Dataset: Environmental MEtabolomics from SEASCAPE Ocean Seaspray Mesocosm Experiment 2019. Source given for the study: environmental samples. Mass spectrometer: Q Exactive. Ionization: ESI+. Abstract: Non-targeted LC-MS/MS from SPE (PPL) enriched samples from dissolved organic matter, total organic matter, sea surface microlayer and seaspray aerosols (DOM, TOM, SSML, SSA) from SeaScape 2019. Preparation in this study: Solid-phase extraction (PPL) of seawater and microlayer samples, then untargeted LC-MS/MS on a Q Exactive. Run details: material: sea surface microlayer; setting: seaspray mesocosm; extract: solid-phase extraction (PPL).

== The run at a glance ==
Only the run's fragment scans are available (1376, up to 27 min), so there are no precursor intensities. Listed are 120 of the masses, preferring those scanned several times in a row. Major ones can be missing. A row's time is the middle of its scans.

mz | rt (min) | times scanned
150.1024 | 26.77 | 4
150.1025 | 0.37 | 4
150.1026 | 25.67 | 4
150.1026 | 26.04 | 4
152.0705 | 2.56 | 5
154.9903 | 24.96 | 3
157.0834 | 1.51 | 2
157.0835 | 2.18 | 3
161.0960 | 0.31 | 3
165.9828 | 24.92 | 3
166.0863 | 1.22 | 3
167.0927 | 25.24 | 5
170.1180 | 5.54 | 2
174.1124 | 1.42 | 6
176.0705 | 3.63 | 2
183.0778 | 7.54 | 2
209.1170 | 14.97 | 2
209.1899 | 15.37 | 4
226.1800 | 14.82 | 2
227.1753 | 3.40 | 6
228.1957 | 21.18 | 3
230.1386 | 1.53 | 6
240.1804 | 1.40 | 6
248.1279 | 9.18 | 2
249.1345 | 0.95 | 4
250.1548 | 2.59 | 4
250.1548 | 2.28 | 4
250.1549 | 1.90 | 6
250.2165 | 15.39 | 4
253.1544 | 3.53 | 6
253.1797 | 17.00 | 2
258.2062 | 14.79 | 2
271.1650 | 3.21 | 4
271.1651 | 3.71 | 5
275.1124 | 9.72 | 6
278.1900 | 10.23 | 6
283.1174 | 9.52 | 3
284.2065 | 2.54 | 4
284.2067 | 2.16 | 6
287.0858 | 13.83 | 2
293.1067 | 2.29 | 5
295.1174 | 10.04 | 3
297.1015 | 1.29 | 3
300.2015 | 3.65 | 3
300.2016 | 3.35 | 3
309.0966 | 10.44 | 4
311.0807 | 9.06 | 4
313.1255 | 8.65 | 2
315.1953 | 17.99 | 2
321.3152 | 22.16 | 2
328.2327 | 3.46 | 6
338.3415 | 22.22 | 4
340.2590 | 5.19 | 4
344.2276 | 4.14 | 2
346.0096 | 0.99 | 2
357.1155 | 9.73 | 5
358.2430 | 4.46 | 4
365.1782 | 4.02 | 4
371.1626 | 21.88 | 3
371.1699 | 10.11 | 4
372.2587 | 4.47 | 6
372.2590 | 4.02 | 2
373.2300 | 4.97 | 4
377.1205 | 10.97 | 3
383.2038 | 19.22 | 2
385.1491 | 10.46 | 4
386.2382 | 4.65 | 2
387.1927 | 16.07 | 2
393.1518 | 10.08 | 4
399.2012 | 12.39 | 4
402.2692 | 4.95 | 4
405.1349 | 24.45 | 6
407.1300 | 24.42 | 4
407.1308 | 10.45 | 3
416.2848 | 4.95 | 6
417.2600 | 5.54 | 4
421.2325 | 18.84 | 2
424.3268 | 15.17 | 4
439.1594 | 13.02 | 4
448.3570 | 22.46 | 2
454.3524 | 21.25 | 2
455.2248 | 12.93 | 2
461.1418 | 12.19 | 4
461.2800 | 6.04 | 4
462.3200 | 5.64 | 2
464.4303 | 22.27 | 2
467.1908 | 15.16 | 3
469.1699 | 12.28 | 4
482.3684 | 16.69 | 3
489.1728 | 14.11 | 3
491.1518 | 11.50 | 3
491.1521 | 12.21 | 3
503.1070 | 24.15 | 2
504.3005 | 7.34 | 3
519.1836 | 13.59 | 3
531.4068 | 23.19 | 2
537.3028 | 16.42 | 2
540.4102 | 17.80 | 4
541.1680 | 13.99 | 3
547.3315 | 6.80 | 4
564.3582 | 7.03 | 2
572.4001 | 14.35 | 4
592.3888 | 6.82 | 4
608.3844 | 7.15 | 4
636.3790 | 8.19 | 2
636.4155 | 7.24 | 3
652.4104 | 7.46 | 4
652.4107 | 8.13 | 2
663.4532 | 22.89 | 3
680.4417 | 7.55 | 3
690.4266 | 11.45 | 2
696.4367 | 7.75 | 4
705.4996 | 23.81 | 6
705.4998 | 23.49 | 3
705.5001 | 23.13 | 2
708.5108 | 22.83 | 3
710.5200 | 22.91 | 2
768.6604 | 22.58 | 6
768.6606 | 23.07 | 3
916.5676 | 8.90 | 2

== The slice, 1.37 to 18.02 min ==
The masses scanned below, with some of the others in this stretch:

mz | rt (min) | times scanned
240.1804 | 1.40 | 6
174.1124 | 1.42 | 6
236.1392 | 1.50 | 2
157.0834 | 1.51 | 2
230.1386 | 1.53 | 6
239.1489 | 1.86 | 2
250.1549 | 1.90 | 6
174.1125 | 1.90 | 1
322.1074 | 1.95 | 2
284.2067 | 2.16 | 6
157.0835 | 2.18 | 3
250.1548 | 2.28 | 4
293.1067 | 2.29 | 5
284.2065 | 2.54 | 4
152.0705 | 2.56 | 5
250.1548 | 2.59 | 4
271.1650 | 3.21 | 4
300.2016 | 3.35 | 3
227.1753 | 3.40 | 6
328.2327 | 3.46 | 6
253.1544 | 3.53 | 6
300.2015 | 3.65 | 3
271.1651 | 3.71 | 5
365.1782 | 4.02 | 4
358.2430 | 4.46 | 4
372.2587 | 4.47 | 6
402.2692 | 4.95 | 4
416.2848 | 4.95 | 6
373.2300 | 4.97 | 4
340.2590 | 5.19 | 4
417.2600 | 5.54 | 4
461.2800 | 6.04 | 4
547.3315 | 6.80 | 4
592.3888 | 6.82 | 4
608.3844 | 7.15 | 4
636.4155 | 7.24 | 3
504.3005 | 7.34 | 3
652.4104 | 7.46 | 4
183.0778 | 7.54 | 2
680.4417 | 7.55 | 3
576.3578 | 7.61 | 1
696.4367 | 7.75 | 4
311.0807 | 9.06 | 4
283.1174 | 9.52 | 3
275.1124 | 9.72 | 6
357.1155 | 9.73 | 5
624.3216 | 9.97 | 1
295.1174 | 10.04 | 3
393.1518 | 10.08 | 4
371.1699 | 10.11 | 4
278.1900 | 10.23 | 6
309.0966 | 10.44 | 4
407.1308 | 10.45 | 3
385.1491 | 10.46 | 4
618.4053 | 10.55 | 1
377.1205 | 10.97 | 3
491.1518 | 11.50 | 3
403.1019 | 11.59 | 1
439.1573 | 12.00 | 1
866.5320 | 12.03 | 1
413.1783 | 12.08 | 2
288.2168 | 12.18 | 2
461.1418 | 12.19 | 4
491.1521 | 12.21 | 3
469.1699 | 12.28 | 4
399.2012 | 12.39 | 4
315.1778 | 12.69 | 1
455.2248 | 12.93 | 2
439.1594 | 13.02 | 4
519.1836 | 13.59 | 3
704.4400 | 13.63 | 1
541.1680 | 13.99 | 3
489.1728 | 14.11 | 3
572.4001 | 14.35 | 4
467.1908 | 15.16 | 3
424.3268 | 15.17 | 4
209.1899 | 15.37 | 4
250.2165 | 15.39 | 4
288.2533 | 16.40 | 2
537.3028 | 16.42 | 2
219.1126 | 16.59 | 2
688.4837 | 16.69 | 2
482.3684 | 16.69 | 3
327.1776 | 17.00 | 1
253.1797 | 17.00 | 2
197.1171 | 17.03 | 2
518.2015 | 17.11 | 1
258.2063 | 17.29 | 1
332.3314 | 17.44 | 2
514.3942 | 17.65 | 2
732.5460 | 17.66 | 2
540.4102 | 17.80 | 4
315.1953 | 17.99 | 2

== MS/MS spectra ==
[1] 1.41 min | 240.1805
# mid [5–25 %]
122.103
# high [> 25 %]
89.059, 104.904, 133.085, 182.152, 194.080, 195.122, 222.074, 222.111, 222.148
Ion formula probably C10H26NO5+. A better scan would help confirm this.

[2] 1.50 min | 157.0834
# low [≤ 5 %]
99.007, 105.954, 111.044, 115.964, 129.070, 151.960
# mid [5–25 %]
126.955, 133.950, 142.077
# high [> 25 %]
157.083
By mass alone: 111.044 C6H7O2+, 99.007 C4H3O3+.

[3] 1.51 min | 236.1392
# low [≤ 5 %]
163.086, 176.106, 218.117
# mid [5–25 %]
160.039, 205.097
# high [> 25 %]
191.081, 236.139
Ion C12H18N3O2+, likely [M+H]+ of C12H17N3O2; structure open.
Peaks: 236.139 = precursor; 205.097 = C11H13N2O2+ (CH5N lost); 191.081 = C10H11N2O2+ (C2H7N lost)

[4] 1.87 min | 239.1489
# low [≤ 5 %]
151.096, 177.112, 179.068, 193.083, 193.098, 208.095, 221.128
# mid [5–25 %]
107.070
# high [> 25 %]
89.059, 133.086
Likely pentaethylene glycol, OCCOCCOCCOCCOCCO (C10H22O6, [M+H]+). Likely class: Organooxygen compounds.
Peaks: 133.086 = C6H13O3+ from *CCOCCOCCO; 107.070 = C4H11O3+ from *OCCOCCO; 89.059 = C4H9O2+ from *CCOCCO
Candidates for C10H22O6 [M+H]+, with the chance of each: pentaethylene glycol, OCCOCCOCCOCCOCCO 83%; something else 17%

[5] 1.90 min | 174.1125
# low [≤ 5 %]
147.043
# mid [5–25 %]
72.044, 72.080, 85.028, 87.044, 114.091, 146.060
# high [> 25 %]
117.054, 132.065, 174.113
Ion C8H16NO3+, likely [M+H]+ of C8H15NO3; structure open.
Peaks: 174.113 = precursor; 132.065 = C5H10NO3+ (C3H6 lost); 117.054 = C5H9O3+ (C3H7N lost); 114.091 = C6H12NO+ (C2H4O2 lost); 87.044 = C4H7O2+ (C4H9NO lost); 85.028 = C4H5O2+ (C4H11NO lost); 72.080 = C4H10N+; 72.044 = C3H6NO+
Candidates for C8H15NO3 [M+H]+, with the chance of each: methyl 2-propan-2-yl-1,2-oxazolidine-5-carboxylate, COC(=O)C1CCN(C(C)C)O1 16%; something else 84%

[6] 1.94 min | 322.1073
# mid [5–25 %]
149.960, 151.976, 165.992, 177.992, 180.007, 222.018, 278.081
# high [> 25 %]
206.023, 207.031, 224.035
Likely iron adduct ion: FeC12H26O6+.

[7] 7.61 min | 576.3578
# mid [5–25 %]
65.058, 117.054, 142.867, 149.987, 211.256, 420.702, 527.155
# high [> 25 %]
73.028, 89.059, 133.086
Ion formula probably C25H54NO13+. A better scan would help confirm this.
Peaks: 133.086 = C6H13O3+; 117.054 = C5H9O3+; 89.059 = C4H9O2+; 73.028 = C3H5O2+
Candidates for C25H50O13 [M+NH4]+, with the chance of each: CCOC(=O)CCOCCOCCOCCOCCOCCOCCOCCOCCOCCOCCO 15%; OCCOCCOCCOCCOCCOCCOCCOCCOCCOCCOCCOCC1CO1 11%; something else 74%

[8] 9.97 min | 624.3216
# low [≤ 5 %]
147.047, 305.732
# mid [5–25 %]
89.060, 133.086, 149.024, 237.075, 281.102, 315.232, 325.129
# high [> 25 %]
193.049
Tentatively O=C(OCCOCCOCCOCCOCCO)c1ccc(C(=O)OCCOCCOCCOCCOCCO)cc1 or a related isomer (C28H46O14, [M+NH4]+). Likely class: Benzene and substituted derivatives.
Peaks: 315.232 = C21H31O2+; 281.102 = C14H17O6+; 237.075 = C12H13O5+; 193.049 = C10H9O4+; 149.024 = C8H5O3+; 133.086 = C6H13O3+; 89.060 = C4H9O2+
Candidates for C28H46O14 [M+NH4]+, with the chance of each: O=C(OCCOCCOCCOCCOCCO)c1ccc(C(=O)OCCOCCOCCOCCOCCO)cc1 33%; O=C(OCCOCCOCCOCCOCCO)c1ccccc1C(=O)OCCOCCOCCOCCOCCO (in silico) 4%; something else 63%

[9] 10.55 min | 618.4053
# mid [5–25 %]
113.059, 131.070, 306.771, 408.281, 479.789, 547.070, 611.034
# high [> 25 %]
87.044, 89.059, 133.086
Ion C28H60NO13+, likely [M+NH4]+ of C28H56O13; structure open.
Peaks: 133.086 = C6H13O3+; 131.070 = C6H11O3+; 113.059 = C6H9O2+; 89.059 = C4H9O2+; 87.044 = C4H7O2+
Candidates for C28H56O13 [M+NH4]+, with the chance of each: CCCCOCCOCCOCCOCCOCCOCCOCCOCCOCCOCCOCCOC(C)=O 21%; CCCCOCCOCCOCCOCCOCCOCCOCCOCCOCCOCCOCCC(=O)OC 4%; something else 75%

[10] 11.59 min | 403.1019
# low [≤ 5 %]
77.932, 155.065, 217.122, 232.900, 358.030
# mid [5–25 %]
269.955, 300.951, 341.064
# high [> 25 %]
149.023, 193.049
Ion C20H19O9+, likely [M+H]+ of C20H18O9; structure open.
Peaks: 341.064 = C18H13O7+ (C2H6O2 lost); 193.049 = C10H9O4+; 149.023 = C8H5O3+
Candidates for C20H18O9 [M+H]+, with the chance of each: O=C(O)c1ccc(C(=O)OCCOC(=O)c2ccc(C(=O)OCCO)cc2)cc1 25%; O=C(O)c1ccccc1C(=O)OCCOCCOC(=O)c1ccccc1C(=O)O 5%; O=C(O)c1ccccc1C(=O)OCCOC(=O)c1ccccc1C(=O)OCCO (in silico) 3%; something else 67%

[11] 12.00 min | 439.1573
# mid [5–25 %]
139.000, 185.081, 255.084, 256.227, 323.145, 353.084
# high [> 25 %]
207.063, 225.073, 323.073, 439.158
Ion C19H28NaO10+, likely [M+Na]+ of C19H28O10; structure open. Likely class: Carboxylic acids and derivatives.
Peaks: 439.158 = precursor; 353.084 = C14H18NaO9+ (C5H10O lost); 323.145 = C15H24NaO6+; 323.073 = C13H16NaO8+; 255.084 = C10H16NaO6+; 225.073 = C9H14NaO5+; 207.063 = C9H12NaO4+; 185.081 = C9H13O4+; 139.000 = C4H4NaO4+

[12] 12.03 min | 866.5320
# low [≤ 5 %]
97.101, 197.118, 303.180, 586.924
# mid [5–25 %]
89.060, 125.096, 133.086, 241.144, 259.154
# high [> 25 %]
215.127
Ion C39H80NO19+, likely [M+NH4]+ of C39H76O19; structure open.
Peaks: 303.180 = C15H27O6+; 259.154 = C13H23O5+; 241.144 = C13H21O4+; 215.127 = C11H19O4+; 133.086 = C6H13O3+; 125.096 = C8H13O+; 97.101 = C7H13+; 89.060 = C4H9O2+
Candidates for C39H76O19 [M+NH4]+, with the chance of each: O=C(O)CCCCCCCC(=O)OCCOCCOCCOCCOCCOCCOCCOCCOCCOCCOCCOCCOCCOCCOCCO (in silico) 20%; something else 80%

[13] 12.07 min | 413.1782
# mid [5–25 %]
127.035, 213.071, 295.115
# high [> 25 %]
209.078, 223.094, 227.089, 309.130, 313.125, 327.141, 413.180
Ion C18H30NaO9+, likely [M+Na]+ of C18H30O9; structure open.
Peaks: 413.180 = precursor; 327.141 = C14H24NaO7+ (C4H6O2 lost); 313.125 = C13H22NaO7+; 309.130 = C14H22NaO6+; 295.115 = C13H20NaO6+; 227.089 = C9H16NaO5+; 223.094 = C10H16NaO4+; 209.078 = C9H14NaO4+

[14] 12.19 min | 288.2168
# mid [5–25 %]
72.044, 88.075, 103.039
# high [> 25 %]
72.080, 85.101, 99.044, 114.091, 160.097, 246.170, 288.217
The ion is C15H30NO4+.
Peaks: 288.217 = precursor; 246.170 = C12H24NO4+ (C3H6 lost); 160.097 = C7H14NO3+; 114.091 = C6H12NO+; 103.039 = C4H7O3+; 99.044 = C5H7O2+; 88.075 = C4H10NO+; 85.101 = C6H13+; 72.080 = C4H10N+; 72.044 = C3H6NO+

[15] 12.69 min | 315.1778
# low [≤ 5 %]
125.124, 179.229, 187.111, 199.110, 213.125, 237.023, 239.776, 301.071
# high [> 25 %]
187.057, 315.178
Ion formula probably C14H28NaO6+.
Peaks: 315.178 = precursor; 187.057 = C6H12NaO5+

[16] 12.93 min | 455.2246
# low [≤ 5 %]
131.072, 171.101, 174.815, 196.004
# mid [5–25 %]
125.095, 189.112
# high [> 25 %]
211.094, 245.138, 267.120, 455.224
Ion formula probably C21H36NaO9+.
Peaks: 455.224 = precursor; 267.120 = C12H20NaO5+; 245.138 = C12H21O5+; 211.094 = C9H16NaO4+; 189.112 = C9H17O4+; 171.101 = C9H15O3+; 125.095 = C8H13O+

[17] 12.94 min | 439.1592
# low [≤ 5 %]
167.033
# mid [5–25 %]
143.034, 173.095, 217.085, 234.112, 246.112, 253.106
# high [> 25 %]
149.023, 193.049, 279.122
Ion C21H27O10+, likely [M+H]+ of C21H26O10; structure open.
Peaks: 279.122 = C15H19O5+; 253.106 = C13H17O5+; 217.085 = C13H13O3+; 193.049 = C10H9O4+; 173.095 = C12H13O+; 149.023 = C8H5O3+; 143.034 = C6H7O4+

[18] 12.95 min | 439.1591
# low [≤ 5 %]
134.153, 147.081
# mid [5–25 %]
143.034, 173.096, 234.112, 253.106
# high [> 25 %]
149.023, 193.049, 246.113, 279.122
Ion C21H27O10+, likely [M+H]+ of C21H26O10; structure open. A better scan would help confirm this.
Peaks: 279.122 = C15H19O5+; 253.106 = C13H17O5+; 193.049 = C10H9O4+; 173.096 = C12H13O+; 149.023 = C8H5O3+; 147.081 = C10H11O+; 143.034 = C6H7O4+

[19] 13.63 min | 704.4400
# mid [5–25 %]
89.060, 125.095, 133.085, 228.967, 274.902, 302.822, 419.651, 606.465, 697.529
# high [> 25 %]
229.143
By mass alone: 125.095 C8H13O+, 89.060 C4H9O2+.

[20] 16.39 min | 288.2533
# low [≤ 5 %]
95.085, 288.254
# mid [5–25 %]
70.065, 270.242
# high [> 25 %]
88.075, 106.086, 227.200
Neutral formula C16H33NO3 ([M+H]+); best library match Lauryl diethanolamide, SMILES CCCCCCCCCCCC(=O)N(CCO)CCO. The spectrum does not place double bonds or branches. (Lipids and lipid-like molecules / Fatty Acyls).
Peaks: 288.254 = precursor; 270.242 = C16H32NO2+ (H2O lost); 227.200 = C14H27O2+ (C2H7NO lost); 106.086 = C4H12NO2+; 95.085 = C7H11+; 88.075 = C4H10NO+; 70.065 = C4H8N+

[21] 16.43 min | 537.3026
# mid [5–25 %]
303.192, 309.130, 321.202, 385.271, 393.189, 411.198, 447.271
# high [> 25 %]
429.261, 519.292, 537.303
Ion C27H46NaO9+, likely [M+Na]+ of C27H46O9; structure open.
Peaks: 537.303 = precursor; 519.292 = C27H44NaO8+ (H2O lost); 447.271 = C24H40NaO6+ (C3H6O3 lost); 429.261 = C24H38NaO5+; 411.198 = C19H32NaO8+; 393.189 = C19H30NaO7+; 385.271 = C23H38NaO3+; 321.202 = C17H30NaO4+; 309.130 = C14H22NaO6+; 303.192 = C17H28NaO3+

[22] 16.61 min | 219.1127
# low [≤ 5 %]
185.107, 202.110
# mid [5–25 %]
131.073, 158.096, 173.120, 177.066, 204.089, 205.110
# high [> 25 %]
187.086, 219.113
Ion C12H15N2O2+, likely [M+H]+ of C12H14N2O2; structure open.
Peaks: 219.113 = precursor; 204.089 = C11H12N2O2+•; 187.086 = C11H11N2O+ (CH4O lost); 177.066 = C9H9N2O2+ (C3H6 lost); 158.096 = C11H12N+ (CH3NO2 lost)
Candidates for C12H14N2O2 [M+H]+, with the chance of each: 2,2,4-trimethyl-6-nitro-1H-quinoline, CC1=CC(C)(C)Nc2ccc([N+](=O)[O-])cc21 31%; 2,2,4-trimethyl-7-nitro-1H-quinoline, CC1=CC(C)(C)Nc2cc([N+](=O)[O-])ccc21 21%; 1,3,3-trimethyl-2-methylidene-5-nitroindole, C=C1N(C)c2ccc([N+](=O)[O-])cc2C1(C)C 6%; something else 42%

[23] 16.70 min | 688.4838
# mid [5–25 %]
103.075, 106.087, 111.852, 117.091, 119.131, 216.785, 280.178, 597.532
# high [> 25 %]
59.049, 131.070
Ion C33H70NO13+, likely [M+NH4]+ of C33H66O13; structure open. Likely class: Organooxygen compounds.
Peaks: 131.070 = C6H11O3+; 117.091 = C6H13O2+; 103.075 = C5H11O2+; 59.049 = C3H7O+
Candidates for C33H66O13 [M+NH4]+, with the chance of each: CC(O)COC(C)COC(C)COC(C)COC(C)COC(C)COC(C)COC(C)COC(C)COC(C)COC(C)C(=O)O (in silico) 10%; CC(O)COC(C)COC(C)COC(C)COC(C)COC(C)COC(C)COC(C)COC(C)COC(C)COCCC(=O)O 8%; something else 82%

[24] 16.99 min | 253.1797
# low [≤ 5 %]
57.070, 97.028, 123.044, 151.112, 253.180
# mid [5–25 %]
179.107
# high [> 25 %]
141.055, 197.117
The ion is C15H25O3+.
Peaks: 253.180 = precursor; 197.117 = C11H17O3+ (C4H8 lost); 179.107 = C11H15O2+ (C4H10O lost); 141.055 = C7H9O3+; 123.044 = C7H7O2+; 97.028 = C5H5O2+

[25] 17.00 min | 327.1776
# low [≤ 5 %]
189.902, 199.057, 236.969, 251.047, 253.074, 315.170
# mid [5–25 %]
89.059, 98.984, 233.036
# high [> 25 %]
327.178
By mass alone: 89.059 C4H9O2+.

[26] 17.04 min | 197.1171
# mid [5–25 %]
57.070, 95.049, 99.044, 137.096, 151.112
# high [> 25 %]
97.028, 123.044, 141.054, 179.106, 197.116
The ion is C11H17O3+.
Peaks: 197.116 = precursor; 179.106 = C11H15O2+ (H2O lost); 151.112 = C10H15O+ (CH2O2 lost); 141.054 = C7H9O3+ (C4H8 lost); 137.096 = C9H13O+ (C2H4O2 lost); 123.044 = C7H7O2+ (C4H10O lost); 99.044 = C5H7O2+ (C6H10O lost); 97.028 = C5H5O2+; 95.049 = C6H7O+; 57.070 = C4H9+

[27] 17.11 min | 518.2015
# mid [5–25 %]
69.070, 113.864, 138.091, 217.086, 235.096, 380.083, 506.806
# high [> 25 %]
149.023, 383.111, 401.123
Ion C26H32NO10+, likely [M+NH4]+ of C26H28O10; structure open. Likely class: Benzene and substituted derivatives.
Peaks: 401.123 = C21H21O8+; 383.111 = C21H19O7+; 235.096 = C13H15O4+; 217.086 = C13H13O3+; 149.023 = C8H5O3+; 69.070 = C5H9+

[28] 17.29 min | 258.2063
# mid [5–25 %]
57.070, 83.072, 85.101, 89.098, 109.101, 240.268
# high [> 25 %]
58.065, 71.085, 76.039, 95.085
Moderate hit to N-Lauroylglycine, OC(=O)CNC(=O)CCCCCCCCCCC; C14H27NO3 as [M+H]+. The formula is firmer than the structure. The spectrum does not place double bonds or branches. Compound class: Organic acids and derivatives / Carboxylic acids and derivatives.
Peaks: 109.101 = C8H13+; 95.085 = C7H11+; 85.101 = C6H13+; 76.039 = C2H6NO2+; 71.085 = C5H11+; 57.070 = C4H9+

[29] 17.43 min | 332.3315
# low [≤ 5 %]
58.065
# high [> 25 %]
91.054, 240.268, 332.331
Benzyl-dimethyl-tetradecylammonium, CCCCCCCCCCCCCC[N+](C)(C)Cc1ccccc1 or a close isomer (C23H42N, [M]+). Likely class: Benzene and substituted derivatives.
Peaks: 332.331 = precursor; 240.268 = C16H34N+ (C7H8 lost); 91.054 = C7H7+; 58.065 = C3H8N+

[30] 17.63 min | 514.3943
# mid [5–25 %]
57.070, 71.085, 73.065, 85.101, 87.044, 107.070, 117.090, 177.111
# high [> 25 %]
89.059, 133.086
Ion C25H56NO9+, likely [M+NH4]+ of C25H52O9; structure open. Likely class: Organooxygen compounds.
Peaks: 177.111 = C8H17O4+; 133.086 = C6H13O3+; 117.090 = C6H13O2+; 107.070 = C4H11O3+; 89.059 = C4H9O2+; 87.044 = C4H7O2+; 85.101 = C6H13+; 73.065 = C4H9O+; 71.085 = C5H11+; 57.070 = C4H9+
Candidates for C25H52O9 [M+NH4]+, with the chance of each: CCCCCCCCCOCCOCCOCCOCCOCCOCCOCCOCCO 46%; CC(C)CCCCCCOCCOCCOCCOCCOCCOCCOCCOCCO (in silico) 3%; something else 51%

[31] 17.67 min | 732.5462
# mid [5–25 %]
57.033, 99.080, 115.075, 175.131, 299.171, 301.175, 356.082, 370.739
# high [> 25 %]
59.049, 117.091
PPG (12), CC(O)COC(C)COC(C)COC(C)COC(C)COC(C)COC(C)COC(C)COC(C)COC(C)COC(C)COC(C)CO; C36H74O13, [M+NH4]+. No standard was run. Likely class: Organooxygen compounds.
Peaks: 117.091 = C6H13O2+; 115.075 = C6H11O2+; 99.080 = C6H11O+; 59.049 = C3H7O+; 57.033 = C3H5O+
Candidates for C36H74O13 [M+NH4]+, with the chance of each: PPG (12), CC(O)COC(C)COC(C)COC(C)COC(C)COC(C)COC(C)COC(C)COC(C)COC(C)COC(C)COC(C)CO 93%; something else 7%

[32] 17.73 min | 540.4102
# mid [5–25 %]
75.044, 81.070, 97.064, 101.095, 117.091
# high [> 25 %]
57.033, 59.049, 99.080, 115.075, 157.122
Ion C27H58NO9+, likely [M+NH4]+ of C27H54O9; structure open. Likely class: Organooxygen compounds.
Peaks: 157.122 = C9H17O2+; 117.091 = C6H13O2+; 115.075 = C6H11O2+; 101.095 = C6H13O+; 99.080 = C6H11O+; 97.064 = C6H9O+; 81.070 = C6H9+; 75.044 = C3H7O2+; 59.049 = C3H7O+; 57.033 = C3H5O+
Candidates for C27H54O9 [M+NH4]+, with the chance of each: C=CCOCC(C)OCC(C)OCC(C)OCC(C)OCC(C)OCC(C)OCC(C)OCC(C)O (in silico) 19%; C=CCOC(C)COC(C)COC(C)COC(C)COC(C)COC(C)COC(C)COC(C)CO (in silico) 3%; something else 78%

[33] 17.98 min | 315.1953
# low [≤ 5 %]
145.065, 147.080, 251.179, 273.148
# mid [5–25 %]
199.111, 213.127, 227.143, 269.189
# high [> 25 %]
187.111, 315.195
[M+H]+ of 1,4a-dimethyl-9-oxo-7-propan-2-yl-3,4,10,10a-tetrahydro-2H-phenanthrene-1-carboxylic acid (C20H26O3); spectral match. C1(C)(C(=O)O)CCCC2(C)c3ccc(C(C)C)cc3C(=O)CC12. Belongs to Prenol lipids.
Peaks: 315.195 = precursor; 273.148 = C17H21O3+ (C3H6 lost); 269.189 = C19H25O+ (CH2O2 lost); 251.179 = C19H23+ (CH2O2 + H2O lost); 227.143 = C16H19O+ (C4H8O2 lost); 213.127 = C15H17O+; 199.111 = C14H15O+; 187.111 = C13H15O+; 147.080 = C10H11O+; 145.065 = C10H9O+

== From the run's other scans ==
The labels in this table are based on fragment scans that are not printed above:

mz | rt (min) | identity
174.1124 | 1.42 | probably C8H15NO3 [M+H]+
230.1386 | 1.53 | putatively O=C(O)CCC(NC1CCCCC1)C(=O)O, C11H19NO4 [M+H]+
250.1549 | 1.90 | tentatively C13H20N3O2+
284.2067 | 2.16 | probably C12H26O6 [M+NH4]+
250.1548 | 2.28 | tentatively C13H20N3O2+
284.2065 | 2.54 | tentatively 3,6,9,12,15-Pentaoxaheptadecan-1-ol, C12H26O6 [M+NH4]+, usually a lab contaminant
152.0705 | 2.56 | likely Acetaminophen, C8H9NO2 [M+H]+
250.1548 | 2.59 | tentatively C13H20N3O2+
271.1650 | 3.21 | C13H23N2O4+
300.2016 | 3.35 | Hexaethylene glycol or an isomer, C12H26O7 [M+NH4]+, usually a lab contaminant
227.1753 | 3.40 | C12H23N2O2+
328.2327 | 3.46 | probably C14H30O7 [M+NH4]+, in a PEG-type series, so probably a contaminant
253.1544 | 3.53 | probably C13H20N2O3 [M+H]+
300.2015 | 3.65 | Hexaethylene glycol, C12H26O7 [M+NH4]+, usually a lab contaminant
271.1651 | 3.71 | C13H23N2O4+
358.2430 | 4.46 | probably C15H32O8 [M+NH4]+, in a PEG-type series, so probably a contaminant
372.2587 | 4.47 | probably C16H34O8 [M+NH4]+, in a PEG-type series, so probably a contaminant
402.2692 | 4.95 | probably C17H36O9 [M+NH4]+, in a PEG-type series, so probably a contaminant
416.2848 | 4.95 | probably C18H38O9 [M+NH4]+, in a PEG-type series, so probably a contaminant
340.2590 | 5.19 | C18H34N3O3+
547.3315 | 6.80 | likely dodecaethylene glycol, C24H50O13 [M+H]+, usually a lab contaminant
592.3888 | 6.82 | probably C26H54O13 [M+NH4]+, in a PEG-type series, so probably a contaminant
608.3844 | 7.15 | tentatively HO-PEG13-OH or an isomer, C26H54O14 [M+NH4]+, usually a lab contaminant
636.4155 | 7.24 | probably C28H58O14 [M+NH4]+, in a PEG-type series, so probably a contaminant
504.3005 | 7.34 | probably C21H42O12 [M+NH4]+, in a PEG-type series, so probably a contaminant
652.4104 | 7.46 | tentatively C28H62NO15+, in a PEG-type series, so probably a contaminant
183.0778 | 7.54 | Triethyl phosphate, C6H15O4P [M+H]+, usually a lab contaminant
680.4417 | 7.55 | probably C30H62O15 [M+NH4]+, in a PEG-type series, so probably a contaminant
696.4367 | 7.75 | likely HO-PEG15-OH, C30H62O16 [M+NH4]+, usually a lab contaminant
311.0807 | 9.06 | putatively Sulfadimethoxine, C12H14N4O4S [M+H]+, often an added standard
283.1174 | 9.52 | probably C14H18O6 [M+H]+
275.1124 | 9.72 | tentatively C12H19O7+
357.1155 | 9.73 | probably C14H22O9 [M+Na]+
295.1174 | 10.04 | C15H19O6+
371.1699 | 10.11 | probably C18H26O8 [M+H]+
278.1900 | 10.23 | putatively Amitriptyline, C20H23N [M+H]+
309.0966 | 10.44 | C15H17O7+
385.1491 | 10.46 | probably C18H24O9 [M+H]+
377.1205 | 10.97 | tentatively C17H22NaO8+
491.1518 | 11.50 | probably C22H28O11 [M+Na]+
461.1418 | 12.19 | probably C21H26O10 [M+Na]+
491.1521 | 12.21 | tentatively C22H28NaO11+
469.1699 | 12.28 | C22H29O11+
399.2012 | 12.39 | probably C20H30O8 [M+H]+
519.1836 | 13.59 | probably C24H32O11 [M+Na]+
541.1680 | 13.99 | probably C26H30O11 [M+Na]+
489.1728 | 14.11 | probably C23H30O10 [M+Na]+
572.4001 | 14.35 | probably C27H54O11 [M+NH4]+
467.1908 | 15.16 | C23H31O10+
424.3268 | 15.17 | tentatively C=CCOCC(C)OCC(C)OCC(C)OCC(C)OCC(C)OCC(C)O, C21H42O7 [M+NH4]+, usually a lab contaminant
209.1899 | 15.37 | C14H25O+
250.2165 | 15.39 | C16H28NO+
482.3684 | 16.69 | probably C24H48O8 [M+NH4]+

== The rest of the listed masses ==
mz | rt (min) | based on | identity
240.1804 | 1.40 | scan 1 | tentatively C10H26NO5+
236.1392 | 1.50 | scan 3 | probably C12H17N3O2 [M+H]+
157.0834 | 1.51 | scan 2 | no label
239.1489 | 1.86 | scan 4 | likely pentaethylene glycol, C10H22O6 [M+H]+, usually a lab contaminant
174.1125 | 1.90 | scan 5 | probably C8H15NO3 [M+H]+
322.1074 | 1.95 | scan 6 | probably an iron adduct ion
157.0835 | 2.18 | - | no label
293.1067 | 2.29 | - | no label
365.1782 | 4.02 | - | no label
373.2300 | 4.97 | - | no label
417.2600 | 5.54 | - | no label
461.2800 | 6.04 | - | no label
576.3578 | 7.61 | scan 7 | tentatively C25H54NO13+
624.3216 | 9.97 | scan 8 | tentatively O=C(OCCOCCOCCOCCOCCO)c1ccc(C(=O)OCCOCCOCCOCCOCCO)cc1 or an isomer, C28H46O14 [M+NH4]+, usually a lab contaminant
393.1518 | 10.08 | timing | probably [M+Na]+ of the molecule that gives 371.1699 (C18H26O8)
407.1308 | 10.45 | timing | probably [M+Na]+ of the molecule that gives 385.1491 (C18H24O9)
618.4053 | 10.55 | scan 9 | probably C28H56O13 [M+NH4]+
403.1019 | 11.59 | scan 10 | probably C20H18O9 [M+H]+
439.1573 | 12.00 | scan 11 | probably C19H28O10 [M+Na]+
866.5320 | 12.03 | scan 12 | probably C39H76O19 [M+NH4]+
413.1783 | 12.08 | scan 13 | probably C18H30O9 [M+Na]+
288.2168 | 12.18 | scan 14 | C15H30NO4+
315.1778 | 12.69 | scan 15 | tentatively C14H28NaO6+
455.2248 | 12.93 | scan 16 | tentatively C21H36NaO9+
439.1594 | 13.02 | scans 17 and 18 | probably C21H26O10 [M+H]+
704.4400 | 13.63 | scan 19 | no label
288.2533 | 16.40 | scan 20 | putatively Lauryl diethanolamide or an isomer, C16H33NO3 [M+H]+, usually a lab contaminant
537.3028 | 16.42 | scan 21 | probably C27H46O9 [M+Na]+
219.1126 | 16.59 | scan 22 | probably C12H14N2O2 [M+H]+
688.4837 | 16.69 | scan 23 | probably C33H66O13 [M+NH4]+
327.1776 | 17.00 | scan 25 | no label
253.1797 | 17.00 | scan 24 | C15H25O3+
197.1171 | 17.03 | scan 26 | C11H17O3+
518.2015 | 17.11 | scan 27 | probably C26H28O10 [M+NH4]+
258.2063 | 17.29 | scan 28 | tentatively N-Lauroylglycine or an isomer, C14H27NO3 [M+H]+
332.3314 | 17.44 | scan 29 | Benzyl-dimethyl-tetradecylammonium or an isomer, C23H42N [M]+, usually a lab contaminant
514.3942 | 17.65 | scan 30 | probably C25H52O9 [M+NH4]+
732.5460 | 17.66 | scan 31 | PPG (12), C36H74O13 [M+NH4]+, usually a lab contaminant
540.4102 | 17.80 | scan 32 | probably C27H54O9 [M+NH4]+
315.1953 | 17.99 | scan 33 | putatively 1,4a-dimethyl-9-oxo-7-propan-2-yl-3,4,10,10a-tetrahydro-2H-phenanthrene-1-carboxylic acid, C20H26O3 [M+H]+

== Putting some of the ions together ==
- At 10.11 min, 2 masses probably come from one molecule, C18H26O8: 371.1699 [M+H]+ and 393.1518 [M+Na]+.
- At 10.46 min, 2 masses probably come from one molecule, C18H24O9: 385.1491 [M+H]+ and 407.1308 [M+Na]+.